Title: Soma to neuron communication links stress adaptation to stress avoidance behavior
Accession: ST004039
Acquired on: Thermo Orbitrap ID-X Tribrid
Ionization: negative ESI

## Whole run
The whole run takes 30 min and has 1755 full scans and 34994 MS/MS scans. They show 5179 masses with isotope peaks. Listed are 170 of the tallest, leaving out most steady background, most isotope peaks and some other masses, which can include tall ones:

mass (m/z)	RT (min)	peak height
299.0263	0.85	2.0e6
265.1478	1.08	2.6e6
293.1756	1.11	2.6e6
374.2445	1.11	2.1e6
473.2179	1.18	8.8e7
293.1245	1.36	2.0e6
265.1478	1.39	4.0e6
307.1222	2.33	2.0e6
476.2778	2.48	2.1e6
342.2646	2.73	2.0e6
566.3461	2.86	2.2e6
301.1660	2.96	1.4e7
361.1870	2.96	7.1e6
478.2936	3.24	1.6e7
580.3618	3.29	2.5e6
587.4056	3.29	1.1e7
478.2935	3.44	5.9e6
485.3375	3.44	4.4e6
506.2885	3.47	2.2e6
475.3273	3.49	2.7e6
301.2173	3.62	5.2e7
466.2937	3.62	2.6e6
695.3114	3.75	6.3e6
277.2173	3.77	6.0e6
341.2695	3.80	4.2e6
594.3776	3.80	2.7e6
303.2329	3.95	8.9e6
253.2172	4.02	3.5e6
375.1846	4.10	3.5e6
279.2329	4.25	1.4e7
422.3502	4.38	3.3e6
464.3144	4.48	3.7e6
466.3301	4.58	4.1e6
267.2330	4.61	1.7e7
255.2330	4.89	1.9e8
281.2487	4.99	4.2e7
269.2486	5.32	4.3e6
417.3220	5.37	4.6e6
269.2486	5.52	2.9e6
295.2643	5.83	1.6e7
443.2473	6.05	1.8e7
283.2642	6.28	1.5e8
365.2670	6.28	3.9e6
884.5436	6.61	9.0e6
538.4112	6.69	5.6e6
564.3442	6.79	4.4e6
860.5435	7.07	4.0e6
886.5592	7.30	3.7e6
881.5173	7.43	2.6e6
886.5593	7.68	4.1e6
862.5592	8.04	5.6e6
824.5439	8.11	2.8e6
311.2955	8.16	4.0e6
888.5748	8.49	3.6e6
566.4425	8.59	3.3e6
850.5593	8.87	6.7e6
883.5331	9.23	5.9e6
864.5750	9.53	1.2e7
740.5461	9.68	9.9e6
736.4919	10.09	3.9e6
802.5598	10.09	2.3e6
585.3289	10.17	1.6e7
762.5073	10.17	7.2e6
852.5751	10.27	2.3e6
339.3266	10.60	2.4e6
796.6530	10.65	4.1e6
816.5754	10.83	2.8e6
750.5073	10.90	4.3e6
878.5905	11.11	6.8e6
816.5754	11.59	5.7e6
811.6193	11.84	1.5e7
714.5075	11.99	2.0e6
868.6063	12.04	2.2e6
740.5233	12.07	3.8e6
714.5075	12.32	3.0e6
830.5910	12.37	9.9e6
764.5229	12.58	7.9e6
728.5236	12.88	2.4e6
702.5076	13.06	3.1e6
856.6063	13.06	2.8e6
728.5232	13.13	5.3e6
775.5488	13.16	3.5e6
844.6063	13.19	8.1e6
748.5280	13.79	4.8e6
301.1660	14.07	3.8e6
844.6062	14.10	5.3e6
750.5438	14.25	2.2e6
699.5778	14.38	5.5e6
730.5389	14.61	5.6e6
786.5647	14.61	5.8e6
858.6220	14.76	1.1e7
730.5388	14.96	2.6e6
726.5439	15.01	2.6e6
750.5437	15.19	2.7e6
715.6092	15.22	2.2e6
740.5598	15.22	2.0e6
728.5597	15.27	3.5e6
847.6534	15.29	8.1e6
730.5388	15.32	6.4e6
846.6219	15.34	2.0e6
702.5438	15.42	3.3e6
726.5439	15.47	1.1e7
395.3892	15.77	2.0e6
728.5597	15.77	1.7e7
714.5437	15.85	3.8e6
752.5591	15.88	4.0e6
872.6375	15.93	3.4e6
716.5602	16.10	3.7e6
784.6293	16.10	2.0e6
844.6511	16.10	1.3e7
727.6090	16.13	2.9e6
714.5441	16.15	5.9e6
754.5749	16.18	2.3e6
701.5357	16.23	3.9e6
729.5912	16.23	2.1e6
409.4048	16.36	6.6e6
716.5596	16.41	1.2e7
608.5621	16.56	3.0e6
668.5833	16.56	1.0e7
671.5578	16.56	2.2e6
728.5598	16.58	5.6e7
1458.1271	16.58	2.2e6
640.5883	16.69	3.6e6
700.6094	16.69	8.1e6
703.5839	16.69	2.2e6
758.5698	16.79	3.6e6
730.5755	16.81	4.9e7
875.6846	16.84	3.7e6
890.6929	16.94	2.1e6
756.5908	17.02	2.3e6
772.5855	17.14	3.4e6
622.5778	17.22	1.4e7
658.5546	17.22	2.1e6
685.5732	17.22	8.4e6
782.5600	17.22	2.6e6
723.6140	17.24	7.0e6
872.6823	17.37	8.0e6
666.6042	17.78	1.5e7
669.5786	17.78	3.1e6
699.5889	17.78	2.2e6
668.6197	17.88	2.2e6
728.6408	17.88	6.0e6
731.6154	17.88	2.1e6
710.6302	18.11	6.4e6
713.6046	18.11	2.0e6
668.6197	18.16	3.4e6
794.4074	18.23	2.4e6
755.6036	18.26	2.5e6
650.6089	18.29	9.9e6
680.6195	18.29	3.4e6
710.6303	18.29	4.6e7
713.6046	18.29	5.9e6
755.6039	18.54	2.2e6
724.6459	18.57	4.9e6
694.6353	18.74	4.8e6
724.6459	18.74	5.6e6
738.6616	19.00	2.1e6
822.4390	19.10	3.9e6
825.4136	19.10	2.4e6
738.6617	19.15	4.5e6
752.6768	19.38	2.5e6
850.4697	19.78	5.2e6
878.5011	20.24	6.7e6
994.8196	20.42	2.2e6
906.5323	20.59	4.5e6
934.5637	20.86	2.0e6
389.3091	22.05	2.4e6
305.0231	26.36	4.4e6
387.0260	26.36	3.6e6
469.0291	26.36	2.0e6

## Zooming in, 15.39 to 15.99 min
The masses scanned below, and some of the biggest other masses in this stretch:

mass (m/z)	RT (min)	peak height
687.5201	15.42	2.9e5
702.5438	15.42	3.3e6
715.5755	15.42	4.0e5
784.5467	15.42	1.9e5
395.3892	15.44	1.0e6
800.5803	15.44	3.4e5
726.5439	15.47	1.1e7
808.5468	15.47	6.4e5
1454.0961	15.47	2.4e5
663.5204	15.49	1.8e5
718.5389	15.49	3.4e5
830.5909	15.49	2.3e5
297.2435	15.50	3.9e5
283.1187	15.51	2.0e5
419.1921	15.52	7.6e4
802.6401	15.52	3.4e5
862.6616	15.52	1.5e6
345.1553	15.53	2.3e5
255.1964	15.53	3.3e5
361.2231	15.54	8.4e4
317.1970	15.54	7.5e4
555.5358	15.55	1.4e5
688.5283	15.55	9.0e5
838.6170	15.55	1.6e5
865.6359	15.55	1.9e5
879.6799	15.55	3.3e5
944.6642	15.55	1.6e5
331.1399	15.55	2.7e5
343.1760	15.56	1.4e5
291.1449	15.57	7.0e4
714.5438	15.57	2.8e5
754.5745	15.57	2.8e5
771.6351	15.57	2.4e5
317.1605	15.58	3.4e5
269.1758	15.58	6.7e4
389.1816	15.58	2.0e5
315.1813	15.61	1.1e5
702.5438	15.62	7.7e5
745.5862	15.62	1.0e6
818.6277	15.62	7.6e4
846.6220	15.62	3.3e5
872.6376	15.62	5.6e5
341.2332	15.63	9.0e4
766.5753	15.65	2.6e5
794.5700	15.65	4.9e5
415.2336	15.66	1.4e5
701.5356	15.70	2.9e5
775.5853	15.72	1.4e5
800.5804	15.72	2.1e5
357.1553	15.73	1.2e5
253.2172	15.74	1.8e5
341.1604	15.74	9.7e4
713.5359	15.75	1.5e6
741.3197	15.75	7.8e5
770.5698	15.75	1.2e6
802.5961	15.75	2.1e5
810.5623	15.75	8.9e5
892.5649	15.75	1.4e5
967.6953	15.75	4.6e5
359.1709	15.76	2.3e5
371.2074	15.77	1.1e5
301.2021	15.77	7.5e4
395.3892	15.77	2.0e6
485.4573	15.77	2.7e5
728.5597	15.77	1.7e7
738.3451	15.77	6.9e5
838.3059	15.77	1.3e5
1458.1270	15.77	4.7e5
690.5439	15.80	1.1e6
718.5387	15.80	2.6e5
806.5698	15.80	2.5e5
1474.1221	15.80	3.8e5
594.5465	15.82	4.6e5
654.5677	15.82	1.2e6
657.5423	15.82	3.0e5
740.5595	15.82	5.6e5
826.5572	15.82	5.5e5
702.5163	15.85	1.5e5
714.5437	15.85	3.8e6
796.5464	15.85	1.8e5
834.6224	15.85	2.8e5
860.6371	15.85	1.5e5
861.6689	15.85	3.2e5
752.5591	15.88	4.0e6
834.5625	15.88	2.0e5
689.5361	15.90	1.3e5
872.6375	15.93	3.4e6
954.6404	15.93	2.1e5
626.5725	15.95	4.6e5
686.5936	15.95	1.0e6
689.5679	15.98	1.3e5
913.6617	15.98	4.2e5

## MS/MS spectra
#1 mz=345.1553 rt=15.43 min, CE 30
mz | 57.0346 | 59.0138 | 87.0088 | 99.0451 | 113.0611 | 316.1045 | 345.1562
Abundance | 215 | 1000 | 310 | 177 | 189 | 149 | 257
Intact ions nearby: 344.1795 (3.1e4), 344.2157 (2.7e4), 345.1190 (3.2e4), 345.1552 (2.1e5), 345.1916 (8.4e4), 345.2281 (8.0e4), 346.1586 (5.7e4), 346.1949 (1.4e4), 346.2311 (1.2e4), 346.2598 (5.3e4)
Ion formula C16H25O8-; adduct and structure open. Confidence 0.97.
Assigned peaks: 57.0346 C3H5O-; 59.0138 C2H3O2-; 87.0088 C3H3O3-; 99.0451 C5H7O2-; 113.0611 C6H9O2-; 345.1562 precursor

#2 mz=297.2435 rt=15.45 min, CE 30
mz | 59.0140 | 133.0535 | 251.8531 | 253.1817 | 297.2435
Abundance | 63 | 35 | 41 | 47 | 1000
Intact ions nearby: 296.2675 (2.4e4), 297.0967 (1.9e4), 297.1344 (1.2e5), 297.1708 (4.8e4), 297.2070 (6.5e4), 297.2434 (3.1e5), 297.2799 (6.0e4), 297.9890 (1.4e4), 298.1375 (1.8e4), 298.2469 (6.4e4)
Ion formula C18H33O3-; adduct and structure open. Confidence 0.98.
Assigned peaks: 59.0140 C2H3O2-; 253.1817 C15H25O3- (C3H8 lost); 297.2435 precursor

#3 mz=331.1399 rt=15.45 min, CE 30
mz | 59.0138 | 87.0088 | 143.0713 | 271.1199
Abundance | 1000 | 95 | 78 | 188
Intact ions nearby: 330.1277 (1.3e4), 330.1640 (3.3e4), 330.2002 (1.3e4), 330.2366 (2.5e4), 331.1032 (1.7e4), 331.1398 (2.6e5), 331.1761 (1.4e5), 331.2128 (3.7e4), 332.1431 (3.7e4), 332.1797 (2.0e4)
Ion formula C15H23O8-; adduct and structure open. Confidence 0.99.
Assigned peaks: 59.0138 C2H3O2-; 87.0088 C3H3O3-; 143.0713 C7H11O3-

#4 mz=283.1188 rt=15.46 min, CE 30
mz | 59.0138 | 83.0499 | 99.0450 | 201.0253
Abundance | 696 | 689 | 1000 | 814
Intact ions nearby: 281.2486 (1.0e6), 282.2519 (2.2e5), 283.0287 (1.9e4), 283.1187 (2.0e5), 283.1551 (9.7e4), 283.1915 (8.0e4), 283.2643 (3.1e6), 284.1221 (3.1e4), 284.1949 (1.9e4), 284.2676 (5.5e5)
Ion formula C14H19O6-; adduct and structure open. Confidence 0.93.
Assigned peaks: 59.0138 C2H3O2-; 83.0499 C5H7O-; 99.0450 C5H7O2-

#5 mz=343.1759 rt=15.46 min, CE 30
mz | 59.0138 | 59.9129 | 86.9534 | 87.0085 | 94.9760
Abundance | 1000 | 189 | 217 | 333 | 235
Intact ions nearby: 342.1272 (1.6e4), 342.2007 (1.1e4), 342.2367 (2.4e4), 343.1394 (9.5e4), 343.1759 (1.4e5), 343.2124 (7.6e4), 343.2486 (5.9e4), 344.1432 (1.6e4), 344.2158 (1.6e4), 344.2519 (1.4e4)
Ion formula C17H27O7-; adduct and structure open. Confidence 0.97.
Assigned peaks: 59.0138 C2H3O2-; 87.0085 C3H3O3-

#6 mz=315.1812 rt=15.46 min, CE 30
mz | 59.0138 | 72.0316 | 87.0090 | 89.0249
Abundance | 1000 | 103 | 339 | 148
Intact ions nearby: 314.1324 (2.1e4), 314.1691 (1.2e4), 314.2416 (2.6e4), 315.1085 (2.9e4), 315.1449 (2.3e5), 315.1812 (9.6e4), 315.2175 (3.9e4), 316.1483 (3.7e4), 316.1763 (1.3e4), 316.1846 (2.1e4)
Ion formula C16H27O6-; adduct and structure open. Confidence 0.94.
Assigned peaks: 59.0138 C2H3O2-; 87.0090 C3H3O3-; 89.0249 C3H5O3-

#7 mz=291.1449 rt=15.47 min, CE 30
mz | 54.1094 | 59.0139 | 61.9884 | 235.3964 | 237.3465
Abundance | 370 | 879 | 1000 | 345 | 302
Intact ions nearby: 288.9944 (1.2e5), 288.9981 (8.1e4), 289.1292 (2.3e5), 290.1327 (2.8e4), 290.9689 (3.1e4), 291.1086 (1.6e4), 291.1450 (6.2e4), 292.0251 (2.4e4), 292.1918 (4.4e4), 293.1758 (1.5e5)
Ion formula C13H23O7-; adduct and structure open. Another ion of the same compound would help confirm this. Some main peaks are unassigned, so the spectrum may be mixed.

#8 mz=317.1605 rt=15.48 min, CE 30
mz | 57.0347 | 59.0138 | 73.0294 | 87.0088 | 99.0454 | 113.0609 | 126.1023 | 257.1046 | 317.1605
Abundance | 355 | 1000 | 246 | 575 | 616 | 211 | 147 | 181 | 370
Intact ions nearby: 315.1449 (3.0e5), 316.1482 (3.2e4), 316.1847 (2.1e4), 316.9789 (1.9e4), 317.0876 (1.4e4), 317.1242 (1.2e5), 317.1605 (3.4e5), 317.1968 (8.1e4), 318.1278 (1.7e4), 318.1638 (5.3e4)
Ion formula C15H25O7-; adduct and structure open. Confidence 0.92.
Assigned peaks: 57.0347 C3H5O-; 59.0138 C2H3O2-; 73.0294 C3H5O2-; 87.0088 C3H3O3-; 99.0454 C5H7O2-; 113.0609 C6H9O2-; 317.1605 precursor

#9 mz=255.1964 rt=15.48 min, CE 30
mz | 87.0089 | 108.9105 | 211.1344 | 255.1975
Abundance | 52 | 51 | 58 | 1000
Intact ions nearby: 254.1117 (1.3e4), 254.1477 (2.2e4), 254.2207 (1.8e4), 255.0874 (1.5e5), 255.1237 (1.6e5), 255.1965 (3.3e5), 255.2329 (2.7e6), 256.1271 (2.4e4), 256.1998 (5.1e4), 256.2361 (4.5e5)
Ion formula C15H27O3-; adduct and structure open. Confidence 0.96.
Assigned peaks: 87.0089 C3H3O3-; 211.1344 C12H19O3- (C3H8 lost); 255.1975 precursor

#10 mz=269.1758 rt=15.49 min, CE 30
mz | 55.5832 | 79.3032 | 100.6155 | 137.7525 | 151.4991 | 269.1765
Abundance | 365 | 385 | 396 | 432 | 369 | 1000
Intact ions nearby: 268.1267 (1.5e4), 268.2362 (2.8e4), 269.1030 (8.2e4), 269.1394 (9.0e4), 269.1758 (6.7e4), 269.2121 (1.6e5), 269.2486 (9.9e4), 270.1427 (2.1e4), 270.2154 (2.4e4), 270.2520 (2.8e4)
Tentative composition C15H25O4-. A better scan would help confirm this. The spectrum may be mixed.

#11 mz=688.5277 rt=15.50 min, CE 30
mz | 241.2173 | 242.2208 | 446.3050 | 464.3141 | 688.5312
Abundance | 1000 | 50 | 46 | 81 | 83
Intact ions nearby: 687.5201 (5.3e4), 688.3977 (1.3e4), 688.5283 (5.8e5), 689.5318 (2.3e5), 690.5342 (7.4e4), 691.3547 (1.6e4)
Ion formula C38H75NO7P-; adduct and structure open. Confidence 0.99. Likely class: Glycerophospholipids.
Assigned peaks: 241.2173 C15H29O2-; 446.3050 C23H45NO5P-; 464.3141 C23H47NO6P-; 688.5312 precursor

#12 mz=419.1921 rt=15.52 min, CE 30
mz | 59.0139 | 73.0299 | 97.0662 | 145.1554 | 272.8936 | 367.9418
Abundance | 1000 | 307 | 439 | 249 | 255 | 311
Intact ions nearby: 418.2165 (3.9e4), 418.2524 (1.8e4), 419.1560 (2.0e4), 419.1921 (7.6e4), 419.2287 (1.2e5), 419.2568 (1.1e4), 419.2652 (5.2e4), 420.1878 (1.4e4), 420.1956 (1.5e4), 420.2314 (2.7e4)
Tentative composition C19H31O10-. Confidence 0.81. The spectrum may be mixed.
Assigned peaks: 59.0139 C2H3O2-; 73.0299 C3H5O2-; 97.0662 C6H9O-

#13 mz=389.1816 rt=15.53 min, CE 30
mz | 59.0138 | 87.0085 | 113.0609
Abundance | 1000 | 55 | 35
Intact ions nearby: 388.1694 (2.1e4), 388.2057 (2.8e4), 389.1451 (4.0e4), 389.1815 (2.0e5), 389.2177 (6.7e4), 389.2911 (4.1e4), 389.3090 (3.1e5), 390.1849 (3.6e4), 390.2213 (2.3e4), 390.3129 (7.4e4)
Ion formula C18H29O9-; adduct and structure open. Confidence 0.98.
Assigned peaks: 59.0138 C2H3O2-; 87.0085 C3H3O3-

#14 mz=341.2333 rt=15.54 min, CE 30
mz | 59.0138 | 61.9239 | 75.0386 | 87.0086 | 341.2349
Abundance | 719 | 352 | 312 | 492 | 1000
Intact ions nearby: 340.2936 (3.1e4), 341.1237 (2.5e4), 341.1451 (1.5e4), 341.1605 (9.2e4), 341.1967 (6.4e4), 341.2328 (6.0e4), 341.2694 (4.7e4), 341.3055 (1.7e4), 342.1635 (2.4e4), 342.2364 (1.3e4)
Ion formula C19H33O5-; adduct and structure open. Confidence 0.92.
Assigned peaks: 59.0138 C2H3O2-; 87.0086 C3H3O3-; 341.2349 precursor

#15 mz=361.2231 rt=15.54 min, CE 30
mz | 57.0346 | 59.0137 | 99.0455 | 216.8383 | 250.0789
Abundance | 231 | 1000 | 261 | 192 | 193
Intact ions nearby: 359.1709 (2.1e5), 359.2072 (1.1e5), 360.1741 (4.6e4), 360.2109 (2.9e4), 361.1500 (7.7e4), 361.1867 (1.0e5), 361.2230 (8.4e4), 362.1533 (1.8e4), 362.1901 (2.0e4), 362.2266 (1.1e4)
Ion formula C18H33O7-; adduct and structure open. Confidence 0.95.
Assigned peaks: 57.0346 C3H5O-; 59.0137 C2H3O2-; 99.0455 C5H7O2-

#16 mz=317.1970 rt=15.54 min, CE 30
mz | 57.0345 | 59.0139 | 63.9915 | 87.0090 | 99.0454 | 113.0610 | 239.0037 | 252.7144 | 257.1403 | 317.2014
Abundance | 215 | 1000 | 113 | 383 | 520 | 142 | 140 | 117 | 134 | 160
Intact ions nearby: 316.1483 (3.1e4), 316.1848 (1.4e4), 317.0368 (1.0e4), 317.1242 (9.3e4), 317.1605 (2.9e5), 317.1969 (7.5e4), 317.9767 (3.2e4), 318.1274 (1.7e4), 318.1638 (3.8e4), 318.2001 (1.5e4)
Ion formula C16H29O6-; adduct and structure open. Confidence 0.98.
Assigned peaks: 57.0345 C3H5O-; 59.0139 C2H3O2-; 87.0090 C3H3O3-; 99.0454 C5H7O2-; 113.0610 C6H9O2-; 257.1403 C13H21O5- (C3H8O lost)

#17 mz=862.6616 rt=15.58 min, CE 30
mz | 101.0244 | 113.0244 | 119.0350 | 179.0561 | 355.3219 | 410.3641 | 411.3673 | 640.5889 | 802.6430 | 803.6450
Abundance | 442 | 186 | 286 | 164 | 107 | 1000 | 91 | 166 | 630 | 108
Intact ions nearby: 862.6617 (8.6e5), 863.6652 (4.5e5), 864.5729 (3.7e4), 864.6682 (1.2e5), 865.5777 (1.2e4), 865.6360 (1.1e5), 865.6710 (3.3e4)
Likely formula C45H89NO10 ([M+CH3COO]-, ion C47H92NO12-). Confidence 0.96. Likely class: Fatty Acyls.
Assigned peaks: 101.0244 C4H5O3-; 113.0244 C5H5O3-; 119.0350 C4H7O4-; 179.0561 C6H11O6-; 355.3219 C22H43O3-; 410.3641 C25H48NO3-; 640.5889 C39H78NO5-; 802.6430 C45H88NO10- (C2H4O2 lost)

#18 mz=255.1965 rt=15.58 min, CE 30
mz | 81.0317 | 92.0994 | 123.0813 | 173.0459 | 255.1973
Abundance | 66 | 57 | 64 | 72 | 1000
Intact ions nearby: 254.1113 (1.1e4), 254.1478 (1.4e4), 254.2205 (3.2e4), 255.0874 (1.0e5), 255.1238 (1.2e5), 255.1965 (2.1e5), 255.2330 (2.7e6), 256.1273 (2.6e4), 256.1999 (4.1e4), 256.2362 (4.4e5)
Tentative composition C15H27O3-. The spectrum may be mixed.

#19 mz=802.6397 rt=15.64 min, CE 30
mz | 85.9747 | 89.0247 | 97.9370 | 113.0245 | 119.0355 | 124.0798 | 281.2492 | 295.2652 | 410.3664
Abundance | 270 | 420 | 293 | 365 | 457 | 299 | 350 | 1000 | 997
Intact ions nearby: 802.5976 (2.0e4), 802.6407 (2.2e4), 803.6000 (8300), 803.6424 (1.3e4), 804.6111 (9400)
Appears at about the same time as scan 17, and the two masses fit one molecule, C45H89NO10, as [M+CH3COO]- there and [M-H]- here. Tentatively the lipid HexCer 39:0;O4 (C45H89NO10, [M-H]-). Confidence 0.68.
Assigned peaks: 89.0247 C3H5O3-; 113.0245 C5H5O3-; 119.0355 C4H7O4-; 281.2492 C18H33O2-; 295.2652 C19H35O2-

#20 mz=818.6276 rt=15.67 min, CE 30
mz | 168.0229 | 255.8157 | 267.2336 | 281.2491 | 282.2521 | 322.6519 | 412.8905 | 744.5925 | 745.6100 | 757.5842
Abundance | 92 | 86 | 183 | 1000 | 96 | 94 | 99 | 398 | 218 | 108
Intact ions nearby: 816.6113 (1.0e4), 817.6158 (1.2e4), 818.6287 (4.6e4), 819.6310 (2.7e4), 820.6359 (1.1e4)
Likely formula C43H86NO7P ([M+CH3COO]-, ion C45H89NO9P-). Confidence 0.95. Likely class: Glycerophospholipids.
Assigned peaks: 267.2336 C17H31O2-; 281.2491 C18H33O2-; 744.5925 C42H83NO7P- (C3H6O2 lost); 745.6100 C43H86O7P- (C2H3NO2 lost)

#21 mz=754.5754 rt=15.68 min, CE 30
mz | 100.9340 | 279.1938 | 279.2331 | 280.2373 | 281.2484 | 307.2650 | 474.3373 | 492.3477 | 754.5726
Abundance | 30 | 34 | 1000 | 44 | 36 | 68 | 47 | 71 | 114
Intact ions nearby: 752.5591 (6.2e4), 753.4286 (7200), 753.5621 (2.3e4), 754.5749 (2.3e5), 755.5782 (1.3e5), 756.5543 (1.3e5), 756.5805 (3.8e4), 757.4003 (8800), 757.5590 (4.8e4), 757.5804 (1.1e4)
Likely the lipid PE O-38:3 (C43H82NO7P, [M-H]-). Confidence 0.90.
Assigned peaks: 279.2331 C18H31O2-; 307.2650 C20H35O2-; 754.5726 precursor

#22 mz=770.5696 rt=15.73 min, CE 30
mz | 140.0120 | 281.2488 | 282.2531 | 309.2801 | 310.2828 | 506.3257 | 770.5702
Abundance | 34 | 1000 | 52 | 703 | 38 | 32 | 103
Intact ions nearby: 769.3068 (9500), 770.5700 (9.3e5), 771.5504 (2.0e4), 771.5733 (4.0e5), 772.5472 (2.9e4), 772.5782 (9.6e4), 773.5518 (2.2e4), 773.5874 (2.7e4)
Fragments are those of a phosphatidylethanolamine. Mass fits PE 18:1_20:1, C43H82NO8P, as [M-H]-. Chain lengths come from the fragments; sn-positions and double-bond positions are open.
Assigned peaks: 281.2488 C18H33O2-; 309.2801 C20H37O2-; 770.5702 precursor

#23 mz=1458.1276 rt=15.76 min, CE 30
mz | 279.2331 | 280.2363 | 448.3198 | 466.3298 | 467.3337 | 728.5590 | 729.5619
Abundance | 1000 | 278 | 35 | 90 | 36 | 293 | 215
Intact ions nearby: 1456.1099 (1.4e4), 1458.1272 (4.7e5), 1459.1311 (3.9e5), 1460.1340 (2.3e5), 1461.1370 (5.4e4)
Ion formula C82H159N2O14P2-; adduct and structure open. Confidence 0.98. Likely class: Glycerophospholipids. Another ion of the same compound would help confirm this.
Assigned peaks: 279.2331 C18H31O2-; 466.3298 C23H49NO6P-

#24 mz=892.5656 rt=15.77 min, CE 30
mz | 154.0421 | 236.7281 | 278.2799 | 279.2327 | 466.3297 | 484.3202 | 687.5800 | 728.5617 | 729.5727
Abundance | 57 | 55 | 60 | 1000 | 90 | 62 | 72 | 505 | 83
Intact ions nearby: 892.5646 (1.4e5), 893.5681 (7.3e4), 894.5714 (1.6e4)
Tentatively the lipid PE O-40:5 (C45H82NO7P, [M+CF3COO]-). Another ion of the same compound would help confirm this. Confidence 0.56.
Assigned peaks: 279.2327 C18H31O2-

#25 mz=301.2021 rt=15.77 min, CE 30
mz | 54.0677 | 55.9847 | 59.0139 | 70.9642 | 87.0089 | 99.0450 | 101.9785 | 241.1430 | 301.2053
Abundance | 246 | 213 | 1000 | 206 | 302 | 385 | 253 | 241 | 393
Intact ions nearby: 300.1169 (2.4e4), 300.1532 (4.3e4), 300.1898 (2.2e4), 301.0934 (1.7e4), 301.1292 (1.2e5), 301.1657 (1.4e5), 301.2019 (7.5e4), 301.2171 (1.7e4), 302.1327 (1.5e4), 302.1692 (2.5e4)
Tentative composition C16H29O5-. A better scan would help confirm this. Confidence 0.85. The spectrum may be mixed.
Assigned peaks: 59.0139 C2H3O2-; 87.0089 C3H3O3-; 99.0450 C5H7O2-; 301.2053 precursor

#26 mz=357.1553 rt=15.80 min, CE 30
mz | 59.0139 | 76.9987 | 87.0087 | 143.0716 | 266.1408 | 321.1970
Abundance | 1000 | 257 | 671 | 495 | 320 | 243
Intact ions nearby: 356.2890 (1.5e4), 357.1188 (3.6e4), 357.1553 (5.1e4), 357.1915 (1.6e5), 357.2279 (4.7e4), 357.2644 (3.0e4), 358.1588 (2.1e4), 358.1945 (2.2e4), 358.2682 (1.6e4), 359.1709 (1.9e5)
Ion formula C17H25O8-; adduct and structure open. Confidence 0.96.
Assigned peaks: 59.0139 C2H3O2-; 87.0087 C3H3O3-; 143.0716 C7H11O3-

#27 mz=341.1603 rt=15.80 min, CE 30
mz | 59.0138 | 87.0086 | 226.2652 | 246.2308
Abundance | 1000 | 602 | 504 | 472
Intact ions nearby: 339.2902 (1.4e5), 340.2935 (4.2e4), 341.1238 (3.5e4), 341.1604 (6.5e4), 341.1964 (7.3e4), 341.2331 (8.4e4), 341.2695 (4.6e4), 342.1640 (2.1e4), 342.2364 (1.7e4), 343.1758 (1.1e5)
Ion formula C17H25O7-; adduct and structure open. Confidence 0.91.
Assigned peaks: 59.0138 C2H3O2-; 87.0086 C3H3O3-

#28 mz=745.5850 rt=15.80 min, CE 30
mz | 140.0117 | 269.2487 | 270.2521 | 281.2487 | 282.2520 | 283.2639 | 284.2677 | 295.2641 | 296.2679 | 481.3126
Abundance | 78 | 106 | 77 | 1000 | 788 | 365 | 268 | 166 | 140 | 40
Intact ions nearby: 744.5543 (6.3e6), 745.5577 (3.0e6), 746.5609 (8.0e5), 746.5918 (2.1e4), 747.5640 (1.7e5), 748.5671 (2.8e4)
Likely the lipid PE-Cer 39:1;O3 (C41H83N2O7P, [M-H]-). A better scan would help confirm this. Confidence 0.89. The spectrum may be mixed.
Assigned peaks: 140.0117 C2H7NO4P-; 269.2487 C17H33O2-; 281.2487 C18H33O2-; 283.2639 C18H35O2-; 295.2641 C19H35O2-

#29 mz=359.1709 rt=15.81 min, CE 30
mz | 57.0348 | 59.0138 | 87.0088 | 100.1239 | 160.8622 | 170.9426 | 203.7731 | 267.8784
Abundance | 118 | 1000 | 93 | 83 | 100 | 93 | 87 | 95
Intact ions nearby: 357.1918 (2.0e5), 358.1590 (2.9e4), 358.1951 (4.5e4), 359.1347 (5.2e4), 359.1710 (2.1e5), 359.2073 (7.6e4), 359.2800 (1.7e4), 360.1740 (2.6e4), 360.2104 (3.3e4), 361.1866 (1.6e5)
Ion formula C17H27O8-; adduct and structure open. Confidence 0.99.
Assigned peaks: 57.0348 C3H5O-; 59.0138 C2H3O2-; 87.0088 C3H3O3-

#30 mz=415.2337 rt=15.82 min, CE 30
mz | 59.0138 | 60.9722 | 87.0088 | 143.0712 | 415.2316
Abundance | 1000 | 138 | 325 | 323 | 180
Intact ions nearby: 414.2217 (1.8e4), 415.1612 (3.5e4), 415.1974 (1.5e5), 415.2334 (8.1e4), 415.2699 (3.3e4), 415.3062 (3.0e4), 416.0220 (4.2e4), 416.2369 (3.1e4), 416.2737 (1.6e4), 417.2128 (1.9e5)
Ion formula C21H35O8-; adduct and structure open. Confidence 0.98.
Assigned peaks: 59.0138 C2H3O2-; 87.0088 C3H3O3-; 143.0712 C7H11O3-; 415.2316 precursor

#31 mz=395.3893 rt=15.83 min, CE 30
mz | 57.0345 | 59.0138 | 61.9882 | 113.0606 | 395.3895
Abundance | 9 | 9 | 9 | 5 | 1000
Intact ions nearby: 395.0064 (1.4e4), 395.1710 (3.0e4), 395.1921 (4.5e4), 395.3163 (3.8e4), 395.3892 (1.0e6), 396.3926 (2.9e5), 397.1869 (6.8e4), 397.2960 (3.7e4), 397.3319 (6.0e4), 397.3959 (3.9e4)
Ion formula C26H51O2-; adduct and structure open. Confidence 0.97. Likely class: Fatty Acyls.
Assigned peaks: 57.0345 C3H5O-; 59.0138 C2H3O2-; 113.0606 C6H9O2-; 395.3895 precursor

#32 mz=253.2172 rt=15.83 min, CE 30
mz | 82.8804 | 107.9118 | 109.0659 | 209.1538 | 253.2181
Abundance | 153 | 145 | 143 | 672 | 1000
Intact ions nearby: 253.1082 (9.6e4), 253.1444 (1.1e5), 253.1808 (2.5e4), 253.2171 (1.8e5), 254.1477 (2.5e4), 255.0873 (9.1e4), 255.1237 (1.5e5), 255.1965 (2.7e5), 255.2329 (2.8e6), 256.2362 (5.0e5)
Ion formula C16H29O2-; adduct and structure open. Possibly formed in the source. Confidence 1.00.
Assigned peaks: 109.0659 C7H9O-; 209.1538 C13H21O2- (C3H8 lost); 253.2181 precursor

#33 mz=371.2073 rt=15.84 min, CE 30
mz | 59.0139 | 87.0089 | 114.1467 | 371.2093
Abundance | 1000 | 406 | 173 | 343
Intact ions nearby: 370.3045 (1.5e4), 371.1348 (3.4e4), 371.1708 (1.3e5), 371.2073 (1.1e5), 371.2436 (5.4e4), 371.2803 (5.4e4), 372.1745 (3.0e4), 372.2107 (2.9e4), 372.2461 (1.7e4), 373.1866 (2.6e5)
Ion formula C19H31O7-; adduct and structure open. Confidence 0.91.
Assigned peaks: 59.0139 C2H3O2-; 87.0089 C3H3O3-; 371.2093 precursor

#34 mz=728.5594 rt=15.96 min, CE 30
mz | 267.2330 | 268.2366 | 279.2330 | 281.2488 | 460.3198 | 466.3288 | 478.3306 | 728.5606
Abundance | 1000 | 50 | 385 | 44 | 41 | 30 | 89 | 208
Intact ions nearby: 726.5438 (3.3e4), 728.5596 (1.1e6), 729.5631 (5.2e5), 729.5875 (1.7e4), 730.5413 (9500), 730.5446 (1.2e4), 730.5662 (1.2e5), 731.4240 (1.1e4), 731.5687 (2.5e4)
Likely formula C41H80NO7P ([M-H]-, ion C41H79NO7P-). Confidence 0.99. Likely class: Glycerophospholipids.
Assigned peaks: 267.2330 C17H31O2-; 279.2330 C18H31O2-; 281.2488 C18H33O2-; 460.3198 C24H47NO5P-; 478.3306 C24H49NO6P-; 728.5606 precursor

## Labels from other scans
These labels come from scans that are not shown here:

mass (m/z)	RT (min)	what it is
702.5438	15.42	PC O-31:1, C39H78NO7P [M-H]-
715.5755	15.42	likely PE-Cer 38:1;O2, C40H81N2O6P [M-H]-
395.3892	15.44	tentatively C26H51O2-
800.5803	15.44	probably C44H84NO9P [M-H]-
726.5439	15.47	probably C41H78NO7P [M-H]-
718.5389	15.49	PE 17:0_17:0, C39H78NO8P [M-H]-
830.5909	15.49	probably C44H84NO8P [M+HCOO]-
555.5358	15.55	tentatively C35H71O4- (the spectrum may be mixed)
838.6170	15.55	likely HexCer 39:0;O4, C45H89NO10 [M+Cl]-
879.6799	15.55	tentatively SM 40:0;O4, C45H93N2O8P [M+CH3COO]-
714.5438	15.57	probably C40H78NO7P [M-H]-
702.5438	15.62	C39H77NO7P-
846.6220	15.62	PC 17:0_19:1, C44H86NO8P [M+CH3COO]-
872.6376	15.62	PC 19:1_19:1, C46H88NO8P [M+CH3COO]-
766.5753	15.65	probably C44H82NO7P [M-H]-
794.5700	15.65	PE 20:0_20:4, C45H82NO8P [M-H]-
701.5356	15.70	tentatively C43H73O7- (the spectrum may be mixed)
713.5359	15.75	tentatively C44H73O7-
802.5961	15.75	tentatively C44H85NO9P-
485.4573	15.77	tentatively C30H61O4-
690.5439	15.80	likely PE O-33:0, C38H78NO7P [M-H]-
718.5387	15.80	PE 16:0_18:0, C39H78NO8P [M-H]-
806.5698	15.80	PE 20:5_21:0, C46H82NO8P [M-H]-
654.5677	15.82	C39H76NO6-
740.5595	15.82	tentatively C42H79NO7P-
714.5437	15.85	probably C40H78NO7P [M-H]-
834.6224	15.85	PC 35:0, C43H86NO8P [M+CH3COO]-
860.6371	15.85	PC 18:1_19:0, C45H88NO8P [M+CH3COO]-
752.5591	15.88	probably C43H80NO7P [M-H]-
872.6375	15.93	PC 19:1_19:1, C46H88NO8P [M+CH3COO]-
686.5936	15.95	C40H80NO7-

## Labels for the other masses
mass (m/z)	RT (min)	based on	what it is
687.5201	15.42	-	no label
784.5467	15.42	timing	probably [M-H+CH3COONa]- of the molecule that gives 702.5438 (PC O-31:1)
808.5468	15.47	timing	probably [M-H+CH3COONa]- of the molecule that gives 726.5439 (C41H78NO7P)
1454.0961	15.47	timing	probably [2M-H]- of the molecule that gives 726.5439 (C41H78NO7P)
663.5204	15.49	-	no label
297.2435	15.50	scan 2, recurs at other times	C18H33O3- (perhaps background, or a peak's tail)
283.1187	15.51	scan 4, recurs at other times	C14H19O6- (perhaps background, or a peak's tail)
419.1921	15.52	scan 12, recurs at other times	tentatively C19H31O10- (the spectrum may be mixed) (perhaps background, or a peak's tail)
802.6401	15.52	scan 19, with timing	probably [M-H]- of the molecule that gives 838.6170 (likely HexCer 39:0;O4)
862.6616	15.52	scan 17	probably C45H89NO10 [M+CH3COO]-
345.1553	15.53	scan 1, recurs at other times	C16H25O8- (perhaps background, or a peak's tail)
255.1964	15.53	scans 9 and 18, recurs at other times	C15H27O3- (perhaps background, or a peak's tail)
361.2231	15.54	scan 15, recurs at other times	C18H33O7- (perhaps background, or a peak's tail)
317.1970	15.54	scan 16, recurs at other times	C16H29O6- (perhaps background, or a peak's tail)
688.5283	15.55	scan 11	C38H75NO7P-
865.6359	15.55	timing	probably [M+NO3]- of the molecule that gives 838.6170 (likely HexCer 39:0;O4)
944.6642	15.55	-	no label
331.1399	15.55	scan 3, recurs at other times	C15H23O8- (perhaps background, or a peak's tail)
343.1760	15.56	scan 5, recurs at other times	C17H27O7- (perhaps background, or a peak's tail)
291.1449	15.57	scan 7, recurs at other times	probably C13H23O7- (the spectrum may be mixed) (perhaps background, or a peak's tail)
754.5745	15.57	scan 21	likely PE O-38:3, C43H82NO7P [M-H]-
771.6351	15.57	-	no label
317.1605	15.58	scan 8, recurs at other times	C15H25O7- (perhaps background, or a peak's tail)
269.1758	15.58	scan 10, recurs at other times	tentatively C15H25O4- (the spectrum may be mixed) (perhaps background, or a peak's tail)
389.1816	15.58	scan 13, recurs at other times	C18H29O9- (perhaps background, or a peak's tail)
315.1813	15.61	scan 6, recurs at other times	C16H27O6- (perhaps background, or a peak's tail)
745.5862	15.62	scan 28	likely PE-Cer 39:1;O3, C41H83N2O7P [M-H]- (the spectrum may be mixed)
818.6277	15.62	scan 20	probably C43H86NO7P [M+CH3COO]-
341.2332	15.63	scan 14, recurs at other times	C19H33O5- (perhaps background, or a peak's tail)
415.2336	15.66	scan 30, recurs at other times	C21H35O8- (perhaps background, or a peak's tail)
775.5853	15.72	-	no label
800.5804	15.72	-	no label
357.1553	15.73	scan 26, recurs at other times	C17H25O8- (perhaps background, or a peak's tail)
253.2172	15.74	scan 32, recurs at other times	C16H29O2- (perhaps background, or a peak's tail)
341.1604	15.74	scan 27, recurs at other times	C17H25O7- (perhaps background, or a peak's tail)
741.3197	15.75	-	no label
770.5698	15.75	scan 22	PE 18:1_20:1, C43H82NO8P [M-H]-
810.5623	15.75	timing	probably [M-H+CH3COONa]- of the molecule that gives 728.5597 (C41H80NO7P)
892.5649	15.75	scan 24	tentatively PE O-40:5, C45H82NO7P [M+CF3COO]-
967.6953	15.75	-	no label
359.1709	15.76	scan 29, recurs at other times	C17H27O8- (perhaps background, or a peak's tail)
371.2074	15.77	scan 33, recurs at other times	C19H31O7- (perhaps background, or a peak's tail)
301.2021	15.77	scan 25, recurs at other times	tentatively C16H29O5- (the spectrum may be mixed) (perhaps background, or a peak's tail)
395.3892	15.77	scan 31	C26H51O2-
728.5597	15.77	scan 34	probably C41H80NO7P [M-H]-
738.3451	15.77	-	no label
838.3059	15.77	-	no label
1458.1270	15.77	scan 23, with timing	probably [2M-H]- of the molecule that gives 728.5597 (C41H80NO7P)
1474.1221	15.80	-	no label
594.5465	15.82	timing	probably [M-H]- of the molecule that gives 654.5677 (C37H73NO4)
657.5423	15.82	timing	probably [M+NO3]- of the molecule that gives 654.5677 (C37H73NO4)
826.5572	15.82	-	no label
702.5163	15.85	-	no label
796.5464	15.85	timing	probably [M-H+CH3COONa]- of the molecule that gives 714.5437 (C40H78NO7P)
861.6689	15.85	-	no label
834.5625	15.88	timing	probably [M-H+CH3COONa]- of the molecule that gives 752.5591 (C43H80NO7P)
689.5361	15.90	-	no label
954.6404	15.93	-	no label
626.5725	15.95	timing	probably [M-H]- of the molecule that gives 686.5936 (C38H77NO5)
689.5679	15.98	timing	probably [M+NO3]- of the molecule that gives 686.5936 (C38H77NO5)
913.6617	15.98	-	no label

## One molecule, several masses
- At 15.42 min, 2 masses probably come from one molecule, PC O-31:1 (C39H78NO7P): 702.5438 [M-H]- and 784.5467 [M-H+CH3COONa]-.
- At 15.47 min, 3 masses probably come from one molecule, C41H78NO7P: 726.5439 [M-H]-, 808.5468 [M-H+CH3COONa]- and 1454.0961 [2M-H]-.
- At 15.55 min, 3 masses probably come from one molecule, likely HexCer 39:0;O4 (C45H89NO10): 838.6170 [M+Cl]-, 802.6401 [M-H]- and 865.6359 [M+NO3]-.
- At 15.77 min, 3 masses probably come from one molecule, C41H80NO7P: 728.5597 [M-H]-, 810.5623 [M-H+CH3COONa]- and 1458.1270 [2M-H]-.
- At 15.82 min, 3 masses probably come from one molecule, C37H73NO4: 654.5677 [M+CH3COO]-, 594.5465 [M-H]- and 657.5423 [M+NO3]-.
- At 15.85 min, 2 masses probably come from one molecule, C40H78NO7P: 714.5437 [M-H]- and 796.5464 [M-H+CH3COONa]-.
- At 15.88 min, 2 masses probably come from one molecule, C43H80NO7P: 752.5591 [M-H]- and 834.5625 [M-H+CH3COONa]-.
- At 15.95 min, 3 masses probably come from one molecule, C38H77NO5: 686.5936 [M+CH3COO]-, 626.5725 [M-H]- and 689.5679 [M+NO3]-.